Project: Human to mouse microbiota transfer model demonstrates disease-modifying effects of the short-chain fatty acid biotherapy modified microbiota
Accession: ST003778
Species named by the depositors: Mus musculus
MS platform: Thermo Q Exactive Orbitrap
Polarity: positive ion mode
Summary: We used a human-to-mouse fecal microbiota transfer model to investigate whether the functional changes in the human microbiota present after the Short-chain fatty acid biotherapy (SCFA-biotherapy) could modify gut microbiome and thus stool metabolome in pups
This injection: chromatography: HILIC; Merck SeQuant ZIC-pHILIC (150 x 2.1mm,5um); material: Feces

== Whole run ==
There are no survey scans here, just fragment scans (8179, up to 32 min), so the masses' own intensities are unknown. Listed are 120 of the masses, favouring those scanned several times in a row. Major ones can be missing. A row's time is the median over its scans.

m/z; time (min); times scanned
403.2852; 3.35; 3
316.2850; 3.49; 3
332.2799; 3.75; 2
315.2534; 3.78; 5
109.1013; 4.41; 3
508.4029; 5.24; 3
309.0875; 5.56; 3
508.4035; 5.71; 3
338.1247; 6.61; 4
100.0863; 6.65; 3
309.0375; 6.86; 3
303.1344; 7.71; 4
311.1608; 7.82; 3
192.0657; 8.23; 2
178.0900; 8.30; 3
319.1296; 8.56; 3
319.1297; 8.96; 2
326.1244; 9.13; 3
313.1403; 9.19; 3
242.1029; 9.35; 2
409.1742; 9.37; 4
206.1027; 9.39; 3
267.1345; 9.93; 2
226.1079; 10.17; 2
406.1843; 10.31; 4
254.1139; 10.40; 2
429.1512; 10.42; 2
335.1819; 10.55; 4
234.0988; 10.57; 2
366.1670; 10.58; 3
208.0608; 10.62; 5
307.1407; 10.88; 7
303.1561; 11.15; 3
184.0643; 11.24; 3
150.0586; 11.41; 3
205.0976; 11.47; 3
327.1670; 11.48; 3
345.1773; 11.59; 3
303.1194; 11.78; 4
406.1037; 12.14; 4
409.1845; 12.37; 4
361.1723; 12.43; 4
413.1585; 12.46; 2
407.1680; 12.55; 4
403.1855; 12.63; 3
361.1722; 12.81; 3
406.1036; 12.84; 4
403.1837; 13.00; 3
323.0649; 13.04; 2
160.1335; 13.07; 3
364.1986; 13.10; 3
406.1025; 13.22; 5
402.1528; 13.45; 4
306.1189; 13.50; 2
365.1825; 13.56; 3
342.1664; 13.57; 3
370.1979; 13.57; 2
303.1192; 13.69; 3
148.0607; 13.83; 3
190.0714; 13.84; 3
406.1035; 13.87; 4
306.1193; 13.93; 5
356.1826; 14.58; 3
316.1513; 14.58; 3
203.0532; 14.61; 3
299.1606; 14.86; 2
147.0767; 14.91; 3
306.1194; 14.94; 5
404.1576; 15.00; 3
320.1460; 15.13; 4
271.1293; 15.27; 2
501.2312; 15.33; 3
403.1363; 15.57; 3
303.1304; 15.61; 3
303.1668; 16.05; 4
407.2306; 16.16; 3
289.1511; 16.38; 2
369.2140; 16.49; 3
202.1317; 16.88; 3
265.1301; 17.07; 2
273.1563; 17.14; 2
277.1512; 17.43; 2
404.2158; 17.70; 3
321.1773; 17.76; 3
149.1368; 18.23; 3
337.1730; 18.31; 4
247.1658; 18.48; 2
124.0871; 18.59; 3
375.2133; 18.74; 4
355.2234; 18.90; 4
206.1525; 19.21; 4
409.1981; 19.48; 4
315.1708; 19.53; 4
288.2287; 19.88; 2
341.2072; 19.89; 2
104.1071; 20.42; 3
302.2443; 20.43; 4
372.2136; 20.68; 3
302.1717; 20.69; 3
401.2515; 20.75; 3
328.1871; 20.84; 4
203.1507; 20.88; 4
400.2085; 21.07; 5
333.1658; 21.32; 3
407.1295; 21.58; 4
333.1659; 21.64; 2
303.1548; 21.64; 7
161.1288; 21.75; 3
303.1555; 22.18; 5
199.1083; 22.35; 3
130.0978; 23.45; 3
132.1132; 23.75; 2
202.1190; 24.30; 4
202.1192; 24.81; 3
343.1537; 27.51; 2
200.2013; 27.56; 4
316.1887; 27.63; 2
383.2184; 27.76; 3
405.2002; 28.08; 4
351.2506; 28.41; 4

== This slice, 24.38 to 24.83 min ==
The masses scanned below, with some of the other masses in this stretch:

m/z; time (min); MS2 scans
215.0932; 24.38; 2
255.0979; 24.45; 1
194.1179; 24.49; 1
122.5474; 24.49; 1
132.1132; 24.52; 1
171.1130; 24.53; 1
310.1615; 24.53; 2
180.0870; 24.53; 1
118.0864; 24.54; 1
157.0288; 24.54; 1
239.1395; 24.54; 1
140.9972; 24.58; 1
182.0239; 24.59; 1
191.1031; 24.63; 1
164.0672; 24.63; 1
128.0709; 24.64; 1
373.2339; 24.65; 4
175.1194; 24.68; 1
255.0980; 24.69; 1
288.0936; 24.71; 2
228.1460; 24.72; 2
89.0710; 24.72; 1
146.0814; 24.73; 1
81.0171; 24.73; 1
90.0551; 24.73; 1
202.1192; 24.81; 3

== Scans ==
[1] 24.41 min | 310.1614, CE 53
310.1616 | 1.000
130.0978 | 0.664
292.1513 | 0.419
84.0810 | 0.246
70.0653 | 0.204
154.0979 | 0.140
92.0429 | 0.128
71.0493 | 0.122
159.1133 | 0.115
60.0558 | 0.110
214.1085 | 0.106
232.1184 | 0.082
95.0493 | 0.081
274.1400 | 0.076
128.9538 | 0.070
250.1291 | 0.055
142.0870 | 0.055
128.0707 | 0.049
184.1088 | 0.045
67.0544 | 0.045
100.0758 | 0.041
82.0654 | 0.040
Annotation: Formula C11H23N3O7 ([M+H]+), rings plus double bonds: 2. No structure assigned.
Peak formulas, by exact mass: 67.0544 C5H7+; 70.0653 C4H8N+; 71.0493 C4H7O+; 82.0654 C5H8N+; 84.0810 C5H10N+; 95.0493 C6H7O+; 100.0758 C5H10NO+; 128.0707 C6H10NO2+; 130.0978 C5H12N3O+; 142.0870 C7H12NO2+; 154.0979 C7H12N3O+; 159.1133 C7H15N2O2+; 184.1088 C8H14N3O2+; 214.1085 C10H16NO4+; 232.1184 C10H18NO5+ (loss of CH6N2O2); 250.1291 C10H20NO6+ (loss of CH4N2O); 274.1400 C11H20N3O5+ (loss of 2 H2O); 292.1513 C11H22N3O6+ (loss of H2O); 310.1616 precursor

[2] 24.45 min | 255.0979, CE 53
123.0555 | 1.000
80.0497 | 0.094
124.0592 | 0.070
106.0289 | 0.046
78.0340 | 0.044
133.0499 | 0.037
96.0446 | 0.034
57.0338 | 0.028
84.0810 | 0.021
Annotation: Putatively Nicotinamide riboside (C11H15N2O5, [M]+): NC(=O)c1ccc[n+](C2OC(CO)C(O)C2O)c1 Isomers are not excluded. Compound class: Organooxygen compounds.
Peak formulas, by exact mass: 57.0338 C3H5O+; 78.0340 C5H4N+; 80.0497 C5H6N+; 96.0446 C5H6NO+; 106.0289 C6H4NO+; 123.0555 C6H7N2O+

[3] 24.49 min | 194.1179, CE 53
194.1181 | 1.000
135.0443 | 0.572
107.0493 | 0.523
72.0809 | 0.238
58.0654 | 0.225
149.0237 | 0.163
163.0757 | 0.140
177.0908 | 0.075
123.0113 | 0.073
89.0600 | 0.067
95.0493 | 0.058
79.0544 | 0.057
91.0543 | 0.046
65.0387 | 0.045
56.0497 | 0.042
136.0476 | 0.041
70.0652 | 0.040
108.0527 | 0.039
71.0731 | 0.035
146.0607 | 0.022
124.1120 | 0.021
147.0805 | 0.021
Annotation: Ion C11H16NO2+, likely [M+H]+ of C11H15NO2; structure open.
Ranked candidates for C11H15NO2 [M+H]+: 3,4-Methylenedioxy-N-methylamphetamine (MDMA), CNC(C)Cc1ccc2c(c1)OCO2 14%; 2-[2-(methylamino)ethyl]-2,3-dihydro-1-benzofuran-5-ol, CNCCC1Cc2cc(O)ccc2O1 5%; 1-(3H-1,2-benzodioxol-6-yl)-N-methylpropan-2-amine, CNC(C)Cc1ccc2c(c1)OOC2 4%; none of these 77%
Peak formulas, by exact mass: 56.0497 C3H6N+; 58.0654 C3H8N+; 65.0387 C5H5+; 70.0652 C4H8N+; 72.0809 C4H10N+; 79.0544 C6H7+; 91.0543 C7H7+; 95.0493 C6H7O+ (loss of C5H9NO); 107.0493 C7H7O+ (loss of C4H9NO); 135.0443 C8H7O2+ (loss of C3H9N); 163.0757 C10H11O2+ (loss of CH5N); 177.0908 C11H13O2+ (loss of NH3); 194.1181 precursor

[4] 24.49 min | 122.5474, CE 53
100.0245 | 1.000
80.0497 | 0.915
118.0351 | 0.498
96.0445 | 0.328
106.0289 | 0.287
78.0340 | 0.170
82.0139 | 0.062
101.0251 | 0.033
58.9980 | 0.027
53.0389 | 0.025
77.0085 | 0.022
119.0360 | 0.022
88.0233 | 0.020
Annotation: No formula scored well. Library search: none. The spectrum may be mixed.

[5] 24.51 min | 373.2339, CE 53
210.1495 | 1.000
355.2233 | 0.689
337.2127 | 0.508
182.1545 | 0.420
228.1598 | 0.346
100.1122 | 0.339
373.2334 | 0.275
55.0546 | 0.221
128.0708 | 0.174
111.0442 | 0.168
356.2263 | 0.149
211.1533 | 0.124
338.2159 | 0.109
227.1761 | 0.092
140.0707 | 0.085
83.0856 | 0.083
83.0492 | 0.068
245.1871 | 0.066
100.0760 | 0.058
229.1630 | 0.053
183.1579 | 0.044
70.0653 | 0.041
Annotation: Ion C18H33N2O6+, likely [M+H]+ of C18H32N2O6; structure open.
Ranked candidates for C18H32N2O6 [M+H]+: O=C(O)CCCCC(=O)NCCCCCCNC(=O)CCCCC(=O)O 62%; none of these 38%
Peak formulas, by exact mass: 55.0546 C4H7+; 70.0653 C4H8N+; 83.0492 C5H7O+; 83.0856 C6H11+; 100.0760 C5H10NO+; 100.1122 C6H14N+; 111.0442 C6H7O2+; 128.0708 C6H10NO2+; 140.0707 C7H10NO2+; 182.1545 C11H20NO+; 210.1495 C12H20NO2+; 227.1761 C12H23N2O2+; 228.1598 C12H22NO3+; 245.1871 C12H25N2O3+; 337.2127 C18H29N2O4+ (loss of 2 H2O); 355.2233 C18H31N2O5+ (loss of H2O); 373.2334 precursor

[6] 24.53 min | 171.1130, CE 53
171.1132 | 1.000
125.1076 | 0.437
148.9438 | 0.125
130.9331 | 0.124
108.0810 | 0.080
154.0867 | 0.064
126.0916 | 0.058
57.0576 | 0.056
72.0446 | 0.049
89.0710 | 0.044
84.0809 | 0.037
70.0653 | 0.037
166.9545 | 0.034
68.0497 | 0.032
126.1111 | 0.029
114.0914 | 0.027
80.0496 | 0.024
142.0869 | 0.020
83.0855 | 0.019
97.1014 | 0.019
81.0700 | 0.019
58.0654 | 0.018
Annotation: The ion is C8H15N2O2+. Class: Carboxylic acids and derivatives.
Peak formulas, by exact mass: 58.0654 C3H8N+; 68.0497 C4H6N+; 70.0653 C4H8N+; 72.0446 C3H6NO+ (loss of C5H9NO); 80.0496 C5H6N+ (loss of C3H9NO2); 81.0700 C6H9+ (loss of C2H6N2O2); 83.0855 C6H11+ (loss of C2H4N2O2); 84.0809 C5H10N+ (loss of C3H5NO2); 89.0710 C3H9N2O+ (loss of C5H6O); 97.1014 C7H13+ (loss of CH2N2O2); 108.0810 C7H10N+ (loss of CH5NO2); 114.0914 C6H12NO+ (loss of C2H3NO); 125.1076 C7H13N2+ (loss of CH2O2); 126.0916 C7H12NO+ (loss of CH3NO); 142.0869 C7H12NO2+ (loss of CH3N); 154.0867 C8H12NO2+ (loss of NH3); 171.1132 precursor

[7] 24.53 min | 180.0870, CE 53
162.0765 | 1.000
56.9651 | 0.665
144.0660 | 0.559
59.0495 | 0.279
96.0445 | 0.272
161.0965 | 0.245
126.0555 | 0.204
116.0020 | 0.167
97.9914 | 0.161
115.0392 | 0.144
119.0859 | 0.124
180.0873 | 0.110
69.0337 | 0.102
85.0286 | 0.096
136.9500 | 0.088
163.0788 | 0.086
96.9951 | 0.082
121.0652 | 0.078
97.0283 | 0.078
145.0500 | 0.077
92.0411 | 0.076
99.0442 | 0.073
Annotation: Ion C6H14NO5+, likely [M+H]+ of C6H13NO5; structure open.
Peak formulas, by exact mass: 59.0495 C3H7O+; 69.0337 C4H5O+; 85.0286 C4H5O2+; 96.0445 C5H6NO+; 97.0283 C5H5O2+; 99.0442 C5H7O2+; 115.0392 C5H7O3+; 126.0555 C6H8NO2+ (loss of 3 H2O); 144.0660 C6H10NO3+ (loss of 2 H2O); 145.0500 C6H9O4+ (loss of H2O + NH3); 162.0765 C6H12NO4+ (loss of H2O); 180.0873 precursor

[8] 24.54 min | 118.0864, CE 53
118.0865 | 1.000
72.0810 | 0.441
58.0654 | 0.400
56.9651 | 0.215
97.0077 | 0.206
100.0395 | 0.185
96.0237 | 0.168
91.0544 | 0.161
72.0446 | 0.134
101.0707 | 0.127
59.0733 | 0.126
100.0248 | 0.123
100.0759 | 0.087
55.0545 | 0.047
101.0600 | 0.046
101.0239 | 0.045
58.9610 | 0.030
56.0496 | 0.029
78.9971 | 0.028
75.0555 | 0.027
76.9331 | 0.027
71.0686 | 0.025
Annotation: The ion is C5H12NO2+.
Peak formulas, by exact mass: 55.0545 C4H7+ (loss of CH5NO2); 56.0496 C3H6N+ (loss of C2H6O2); 58.0654 C3H8N+ (loss of C2H4O2); 72.0446 C3H6NO+ (loss of C2H6O); 72.0810 C4H10N+ (loss of CH2O2); 100.0759 C5H10NO+ (loss of H2O); 101.0600 C5H9O2+ (loss of NH3); 118.0865 precursor

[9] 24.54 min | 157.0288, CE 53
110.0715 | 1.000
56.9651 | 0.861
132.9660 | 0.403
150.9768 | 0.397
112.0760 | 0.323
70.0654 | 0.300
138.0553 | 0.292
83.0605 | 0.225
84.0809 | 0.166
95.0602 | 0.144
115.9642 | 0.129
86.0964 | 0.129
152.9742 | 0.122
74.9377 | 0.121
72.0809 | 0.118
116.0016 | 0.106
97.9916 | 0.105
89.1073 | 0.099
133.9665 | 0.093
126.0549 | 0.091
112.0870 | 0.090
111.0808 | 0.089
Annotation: Small ions: 95.0602 C5H7N2+, 83.0605 C4H7N2+. No formula scored well. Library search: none.

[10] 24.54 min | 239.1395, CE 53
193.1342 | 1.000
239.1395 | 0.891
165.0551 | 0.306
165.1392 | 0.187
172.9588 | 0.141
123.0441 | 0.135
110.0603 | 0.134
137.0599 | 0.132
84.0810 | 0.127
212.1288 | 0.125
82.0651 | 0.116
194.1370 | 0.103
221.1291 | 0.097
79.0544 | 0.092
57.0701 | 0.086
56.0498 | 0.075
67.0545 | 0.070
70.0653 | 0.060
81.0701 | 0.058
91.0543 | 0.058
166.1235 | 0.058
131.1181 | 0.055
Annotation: The ion is C12H19N2O3+.
Peak formulas, by exact mass: 56.0498 C3H6N+; 57.0701 C4H9+; 67.0545 C5H7+; 70.0653 C4H8N+; 79.0544 C6H7+; 81.0701 C6H9+; 82.0651 C5H8N+; 84.0810 C5H10N+; 91.0543 C7H7+; 110.0603 C6H8NO+; 123.0441 C7H7O2+; 131.1181 C6H15N2O+; 137.0599 C8H9O2+; 165.0551 C9H9O3+ (loss of C3H10N2); 165.1392 C10H17N2+ (loss of C2H2O3); 166.1235 C10H16NO+ (loss of C2H3NO2); 193.1342 C11H17N2O+ (loss of CH2O2); 212.1288 C11H18NO3+ (loss of HCN); 221.1291 C12H17N2O2+ (loss of H2O); 239.1395 precursor

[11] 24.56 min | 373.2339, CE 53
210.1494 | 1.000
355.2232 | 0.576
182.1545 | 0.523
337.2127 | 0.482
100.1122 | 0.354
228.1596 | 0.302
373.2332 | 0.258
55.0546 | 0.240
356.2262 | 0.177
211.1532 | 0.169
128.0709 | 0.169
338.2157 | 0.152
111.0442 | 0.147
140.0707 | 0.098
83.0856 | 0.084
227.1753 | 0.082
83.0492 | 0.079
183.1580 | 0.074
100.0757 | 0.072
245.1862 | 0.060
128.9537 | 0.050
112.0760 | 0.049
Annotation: Ion C18H33N2O6+, likely [M+H]+ of C18H32N2O6; structure open.
Ranked candidates for C18H32N2O6 [M+H]+: O=C(O)CCCCC(=O)NCCCCCCNC(=O)CCCCC(=O)O 62%; none of these 38%
Peak formulas, by exact mass: 55.0546 C4H7+; 83.0492 C5H7O+; 83.0856 C6H11+; 100.0757 C5H10NO+; 100.1122 C6H14N+; 111.0442 C6H7O2+; 112.0760 C6H10NO+; 128.0709 C6H10NO2+; 140.0707 C7H10NO2+; 182.1545 C11H20NO+; 210.1494 C12H20NO2+; 227.1753 C12H23N2O2+; 228.1596 C12H22NO3+; 245.1862 C12H25N2O3+; 337.2127 C18H29N2O4+ (loss of 2 H2O); 355.2232 C18H31N2O5+ (loss of H2O); 373.2332 precursor

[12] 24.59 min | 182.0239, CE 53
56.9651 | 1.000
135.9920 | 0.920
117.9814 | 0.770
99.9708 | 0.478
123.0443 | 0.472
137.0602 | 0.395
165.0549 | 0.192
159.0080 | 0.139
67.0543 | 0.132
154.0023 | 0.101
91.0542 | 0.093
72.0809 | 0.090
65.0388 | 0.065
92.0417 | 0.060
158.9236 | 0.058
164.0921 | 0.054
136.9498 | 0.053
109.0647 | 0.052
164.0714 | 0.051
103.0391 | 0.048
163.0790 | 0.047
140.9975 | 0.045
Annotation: No formula scored well. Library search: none.

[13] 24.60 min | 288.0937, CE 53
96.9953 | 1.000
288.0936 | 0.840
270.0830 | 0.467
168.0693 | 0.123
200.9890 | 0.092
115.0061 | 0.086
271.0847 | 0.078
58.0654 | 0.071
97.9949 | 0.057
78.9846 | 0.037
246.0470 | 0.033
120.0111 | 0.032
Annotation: Ion formula probably C9H22NO5S2+.
Peak formulas, by exact mass: 58.0654 C3H8N+; 96.9953 CH5O3S+; 168.0693 C5H14NO3S+; 200.9890 C4H9O5S2+ (loss of C5H13N); 270.0830 C9H20NO4S2+ (loss of H2O); 288.0936 precursor

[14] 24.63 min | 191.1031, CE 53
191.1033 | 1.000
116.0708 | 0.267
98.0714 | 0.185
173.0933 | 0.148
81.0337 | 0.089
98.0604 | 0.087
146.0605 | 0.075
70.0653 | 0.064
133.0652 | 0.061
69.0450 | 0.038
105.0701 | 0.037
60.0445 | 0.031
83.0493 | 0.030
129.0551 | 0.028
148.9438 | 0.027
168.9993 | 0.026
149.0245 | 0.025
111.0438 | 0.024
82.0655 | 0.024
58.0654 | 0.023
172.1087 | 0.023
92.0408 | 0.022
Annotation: The ion is C7H15N2O4+. Class: Carboxylic acids and derivatives.
Peak formulas, by exact mass: 58.0654 C3H8N+; 60.0445 C2H6NO+; 69.0450 C3H5N2+; 70.0653 C4H8N+; 81.0337 C5H5O+; 82.0655 C5H8N+; 83.0493 C5H7O+; 98.0604 C5H8NO+ (loss of C2H7NO3); 111.0438 C6H7O2+; 116.0708 C5H10NO2+ (loss of C2H5NO2); 129.0551 C6H9O3+ (loss of CH6N2O); 173.0933 C7H13N2O3+ (loss of H2O); 191.1033 precursor

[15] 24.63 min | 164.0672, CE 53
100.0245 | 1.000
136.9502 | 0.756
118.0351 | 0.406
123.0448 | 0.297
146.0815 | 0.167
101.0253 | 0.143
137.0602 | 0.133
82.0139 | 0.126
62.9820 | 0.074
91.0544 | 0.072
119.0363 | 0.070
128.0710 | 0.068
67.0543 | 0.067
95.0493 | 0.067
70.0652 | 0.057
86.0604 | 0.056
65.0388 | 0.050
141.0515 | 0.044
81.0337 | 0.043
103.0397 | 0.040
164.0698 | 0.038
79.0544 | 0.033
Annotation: Small ions: 128.0710 C6H10NO2+, 95.0493 C6H7O+, 91.0544 C7H7+, 86.0604 C4H8NO+, 70.0652 C4H8N+, 67.0543 C5H7+. No formula scored well. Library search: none.

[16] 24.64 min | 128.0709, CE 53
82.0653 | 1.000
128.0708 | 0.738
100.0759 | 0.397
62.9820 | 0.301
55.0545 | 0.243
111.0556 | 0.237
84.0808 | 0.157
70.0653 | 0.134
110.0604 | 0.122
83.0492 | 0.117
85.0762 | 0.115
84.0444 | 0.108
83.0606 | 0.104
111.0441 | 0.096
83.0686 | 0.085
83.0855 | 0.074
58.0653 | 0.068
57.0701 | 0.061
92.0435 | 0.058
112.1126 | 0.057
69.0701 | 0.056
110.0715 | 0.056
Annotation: The ion is C6H10NO2+.
Peak formulas, by exact mass: 55.0545 C4H7+ (loss of C2H3NO2); 57.0701 C4H9+ (loss of C2HNO2); 58.0653 C3H8N+ (loss of C3H2O2); 69.0701 C5H9+ (loss of CHNO2); 70.0653 C4H8N+ (loss of C2H2O2); 82.0653 C5H8N+ (loss of CH2O2); 83.0492 C5H7O+ (loss of CH3NO); 84.0444 C4H6NO+ (loss of C2H4O); 84.0808 C5H10N+ (loss of CO2); 100.0759 C5H10NO+ (loss of CO); 110.0604 C6H8NO+ (loss of H2O); 111.0441 C6H7O2+ (loss of NH3); 128.0708 precursor

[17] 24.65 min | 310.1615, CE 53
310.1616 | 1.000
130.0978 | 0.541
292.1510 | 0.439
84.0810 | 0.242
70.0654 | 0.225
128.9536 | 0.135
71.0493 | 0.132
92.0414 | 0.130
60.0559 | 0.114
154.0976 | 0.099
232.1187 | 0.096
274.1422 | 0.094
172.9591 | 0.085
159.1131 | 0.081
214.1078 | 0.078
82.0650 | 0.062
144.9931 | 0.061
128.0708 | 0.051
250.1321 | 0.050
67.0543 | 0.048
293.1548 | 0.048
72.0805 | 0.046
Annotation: Ion C11H24N3O7+; neutral C11H23N3O7, RDBE 2; structure open.
Peak formulas, by exact mass: 67.0543 C5H7+; 70.0654 C4H8N+; 71.0493 C4H7O+; 72.0805 C4H10N+; 82.0650 C5H8N+; 84.0810 C5H10N+; 128.0708 C6H10NO2+; 130.0978 C5H12N3O+; 154.0976 C7H12N3O+; 159.1131 C7H15N2O2+; 214.1078 C10H16NO4+; 232.1187 C10H18NO5+ (loss of CH6N2O2); 292.1510 C11H22N3O6+ (loss of H2O); 310.1616 precursor

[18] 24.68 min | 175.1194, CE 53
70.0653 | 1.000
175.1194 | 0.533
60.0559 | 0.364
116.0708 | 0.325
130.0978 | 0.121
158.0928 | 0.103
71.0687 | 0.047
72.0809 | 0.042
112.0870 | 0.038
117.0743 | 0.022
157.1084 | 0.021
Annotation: Putatively Arginine (C6H14N4O2, [M+H]+): N=C(N)NCCCC(N)C(=O)O Regioisomers cannot be ruled out by MS2. (Organic acids and derivatives > Carboxylic acids and derivatives).
Peak formulas, by exact mass: 70.0653 C4H8N+; 72.0809 C4H10N+; 112.0870 C5H10N3+ (loss of CH5NO2); 116.0708 C5H10NO2+ (*CCCC(N)C(=O)O); 130.0978 C5H12N3O+ (loss of CH3NO); 158.0928 C6H12N3O2+ (loss of NH3); 175.1194 precursor

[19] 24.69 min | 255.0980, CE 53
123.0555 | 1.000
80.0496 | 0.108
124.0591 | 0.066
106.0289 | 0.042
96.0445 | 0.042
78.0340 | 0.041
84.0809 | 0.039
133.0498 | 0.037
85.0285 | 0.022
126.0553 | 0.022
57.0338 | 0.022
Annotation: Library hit: Nicotinamide riboside; C11H15N2O5; [M]+; NC(=O)c1ccc[n+](C2OC(CO)C(O)C2O)c1. Regioisomers cannot be ruled out by MS2. Class: Organic oxygen compounds > Organooxygen compounds.
Peak formulas, by exact mass: 57.0338 C3H5O+; 78.0340 C5H4N+; 80.0496 C5H6N+; 85.0285 C4H5O2+; 96.0445 C5H6NO+; 106.0289 C6H4NO+; 123.0555 C6H7N2O+

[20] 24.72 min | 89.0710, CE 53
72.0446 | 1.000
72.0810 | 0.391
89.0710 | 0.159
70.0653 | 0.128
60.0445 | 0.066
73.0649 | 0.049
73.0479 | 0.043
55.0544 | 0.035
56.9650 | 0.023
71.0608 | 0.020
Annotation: Ion C3H9N2O+, likely [M+H]+ of C3H8N2O; structure open.
Ranked candidates for C3H8N2O [M+H]+: beta-alaninamide, NCCC(N)=O 20%; none of these 80%
Peak formulas, by exact mass: 60.0445 C2H6NO+ (loss of CH3N); 72.0446 C3H6NO+ (loss of NH3); 89.0710 precursor

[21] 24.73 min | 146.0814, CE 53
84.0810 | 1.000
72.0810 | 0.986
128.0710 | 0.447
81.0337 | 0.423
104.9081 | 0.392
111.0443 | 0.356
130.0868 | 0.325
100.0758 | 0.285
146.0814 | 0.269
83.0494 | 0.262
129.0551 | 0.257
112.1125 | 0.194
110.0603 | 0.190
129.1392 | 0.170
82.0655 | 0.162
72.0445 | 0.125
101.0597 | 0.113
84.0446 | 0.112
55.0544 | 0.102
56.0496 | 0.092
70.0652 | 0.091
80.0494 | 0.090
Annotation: Ion formula probably C6H12NO3+.
Peak formulas, by exact mass: 55.0544 C4H7+ (loss of C2H5NO3); 56.0496 C3H6N+ (loss of C3H6O3); 70.0652 C4H8N+ (loss of C2H4O3); 72.0445 C3H6NO+ (loss of C3H6O2); 72.0810 C4H10N+ (loss of C2H2O3); 80.0494 C5H6N+; 81.0337 C5H5O+; 82.0655 C5H8N+ (loss of CH2O2 + H2O); 83.0494 C5H7O+ (loss of CH5NO2); 84.0446 C4H6NO+ (loss of C2H6O2); 84.0810 C5H10N+ (loss of CH2O3); 100.0758 C5H10NO+ (loss of CH2O2); 101.0597 C5H9O2+ (loss of CH3NO); 110.0603 C6H8NO+ (loss of 2 H2O); 111.0443 C6H7O2+ (loss of H2O + NH3); 128.0710 C6H10NO2+ (loss of H2O); 129.0551 C6H9O3+ (loss of NH3); 146.0814 precursor

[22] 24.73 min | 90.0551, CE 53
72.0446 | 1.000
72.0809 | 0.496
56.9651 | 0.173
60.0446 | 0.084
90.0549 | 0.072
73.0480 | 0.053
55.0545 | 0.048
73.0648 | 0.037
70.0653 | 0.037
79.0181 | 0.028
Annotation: Ion formula probably C3H8NO2+. The call may need more than this one scan. The spectrum may be mixed.
Ranked candidates for C3H7NO2 [M+H]+: Alanine, CC(N)C(=O)O 8%; 1-amino-1-hydroxypropan-2-one, CC(=O)C(N)O 3%; none of these 89%
Peak formulas, by exact mass: 60.0446 C2H6NO+ (loss of CH2O); 72.0446 C3H6NO+ (loss of H2O); 90.0549 precursor

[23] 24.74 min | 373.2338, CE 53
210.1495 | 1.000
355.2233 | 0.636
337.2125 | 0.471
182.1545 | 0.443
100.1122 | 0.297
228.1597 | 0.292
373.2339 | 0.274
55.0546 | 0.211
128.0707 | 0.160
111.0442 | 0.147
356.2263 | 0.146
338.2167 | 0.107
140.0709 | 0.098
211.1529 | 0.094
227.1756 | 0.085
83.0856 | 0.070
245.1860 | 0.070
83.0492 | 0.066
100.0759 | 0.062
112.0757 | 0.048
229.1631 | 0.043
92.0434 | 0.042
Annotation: Ion C18H33N2O6+, likely [M+H]+ of C18H32N2O6; structure open.
Ranked candidates for C18H32N2O6 [M+H]+: O=C(O)CCCCC(=O)NCCCCCCNC(=O)CCCCC(=O)O 62%; none of these 38%
Peak formulas, by exact mass: 55.0546 C4H7+; 83.0492 C5H7O+; 83.0856 C6H11+; 100.0759 C5H10NO+; 100.1122 C6H14N+; 111.0442 C6H7O2+; 112.0757 C6H10NO+; 128.0707 C6H10NO2+; 140.0709 C7H10NO2+; 182.1545 C11H20NO+; 210.1495 C12H20NO2+; 227.1756 C12H23N2O2+; 228.1597 C12H22NO3+; 245.1860 C12H25N2O3+; 337.2125 C18H29N2O4+ (loss of 2 H2O); 355.2233 C18H31N2O5+ (loss of H2O); 373.2339 precursor

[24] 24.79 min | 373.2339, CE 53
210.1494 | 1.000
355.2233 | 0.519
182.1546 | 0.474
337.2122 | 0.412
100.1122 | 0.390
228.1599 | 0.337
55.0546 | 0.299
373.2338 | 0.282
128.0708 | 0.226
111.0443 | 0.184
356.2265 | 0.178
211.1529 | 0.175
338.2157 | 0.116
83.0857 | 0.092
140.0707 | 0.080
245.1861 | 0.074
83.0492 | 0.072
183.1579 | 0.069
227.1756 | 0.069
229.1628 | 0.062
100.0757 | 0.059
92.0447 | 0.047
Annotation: Ion C18H33N2O6+, likely [M+H]+ of C18H32N2O6; structure open.
Ranked candidates for C18H32N2O6 [M+H]+: O=C(O)CCCCC(=O)NCCCCCCNC(=O)CCCCC(=O)O 62%; none of these 38%
Peak formulas, by exact mass: 55.0546 C4H7+; 83.0492 C5H7O+; 83.0857 C6H11+; 100.0757 C5H10NO+; 100.1122 C6H14N+; 111.0443 C6H7O2+; 128.0708 C6H10NO2+; 140.0707 C7H10NO2+; 182.1546 C11H20NO+; 210.1494 C12H20NO2+; 227.1756 C12H23N2O2+; 228.1599 C12H22NO3+; 245.1861 C12H25N2O3+; 337.2122 C18H29N2O4+ (loss of 2 H2O); 355.2233 C18H31N2O5+ (loss of H2O); 373.2338 precursor

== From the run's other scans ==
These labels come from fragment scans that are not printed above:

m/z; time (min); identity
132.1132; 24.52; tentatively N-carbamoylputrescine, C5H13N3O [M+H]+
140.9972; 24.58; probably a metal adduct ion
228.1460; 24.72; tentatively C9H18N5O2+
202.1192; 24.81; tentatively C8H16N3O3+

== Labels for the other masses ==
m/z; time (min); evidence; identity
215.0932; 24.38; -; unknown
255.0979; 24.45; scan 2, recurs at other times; putatively Nicotinamide riboside, C11H15N2O5 [M]+ (perhaps background, or a peak's tail)
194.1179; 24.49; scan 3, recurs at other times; probably C11H15NO2 [M+H]+ (perhaps background, or a peak's tail)
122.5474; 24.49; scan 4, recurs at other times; unknown (perhaps background, or a peak's tail)
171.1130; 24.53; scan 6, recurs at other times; C8H15N2O2+ (perhaps background, or a peak's tail)
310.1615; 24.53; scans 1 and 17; probably C11H23N3O7 [M+H]+
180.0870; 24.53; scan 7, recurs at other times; probably C6H13NO5 [M+H]+ (perhaps background, or a peak's tail)
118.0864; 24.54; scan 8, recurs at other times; C5H12NO2+ (perhaps background, or a peak's tail)
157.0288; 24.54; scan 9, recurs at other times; unknown (perhaps background, or a peak's tail)
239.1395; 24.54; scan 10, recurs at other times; C12H19N2O3+ (perhaps background, or a peak's tail)
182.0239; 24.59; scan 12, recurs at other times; unknown (perhaps background, or a peak's tail)
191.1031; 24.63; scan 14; C7H15N2O4+
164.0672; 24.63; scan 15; unknown
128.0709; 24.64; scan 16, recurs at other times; C6H10NO2+ (perhaps background, or a peak's tail)
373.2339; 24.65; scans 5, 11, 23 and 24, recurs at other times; probably C18H32N2O6 [M+H]+ (perhaps background, or a peak's tail)
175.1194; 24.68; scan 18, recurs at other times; putatively Arginine, C6H14N4O2 [M+H]+ (perhaps background, or a peak's tail)
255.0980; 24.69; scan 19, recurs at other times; putatively Nicotinamide riboside, C11H15N2O5 [M]+ (perhaps background, or a peak's tail)
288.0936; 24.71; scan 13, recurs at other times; tentatively C9H22NO5S2+ (perhaps background, or a peak's tail)
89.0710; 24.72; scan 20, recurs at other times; probably C3H8N2O [M+H]+ (perhaps background, or a peak's tail)
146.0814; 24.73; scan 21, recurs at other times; tentatively C6H12NO3+ (perhaps background, or a peak's tail)
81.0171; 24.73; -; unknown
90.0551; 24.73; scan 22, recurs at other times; tentatively C3H8NO2+ (the spectrum may be mixed) (perhaps background, or a peak's tail)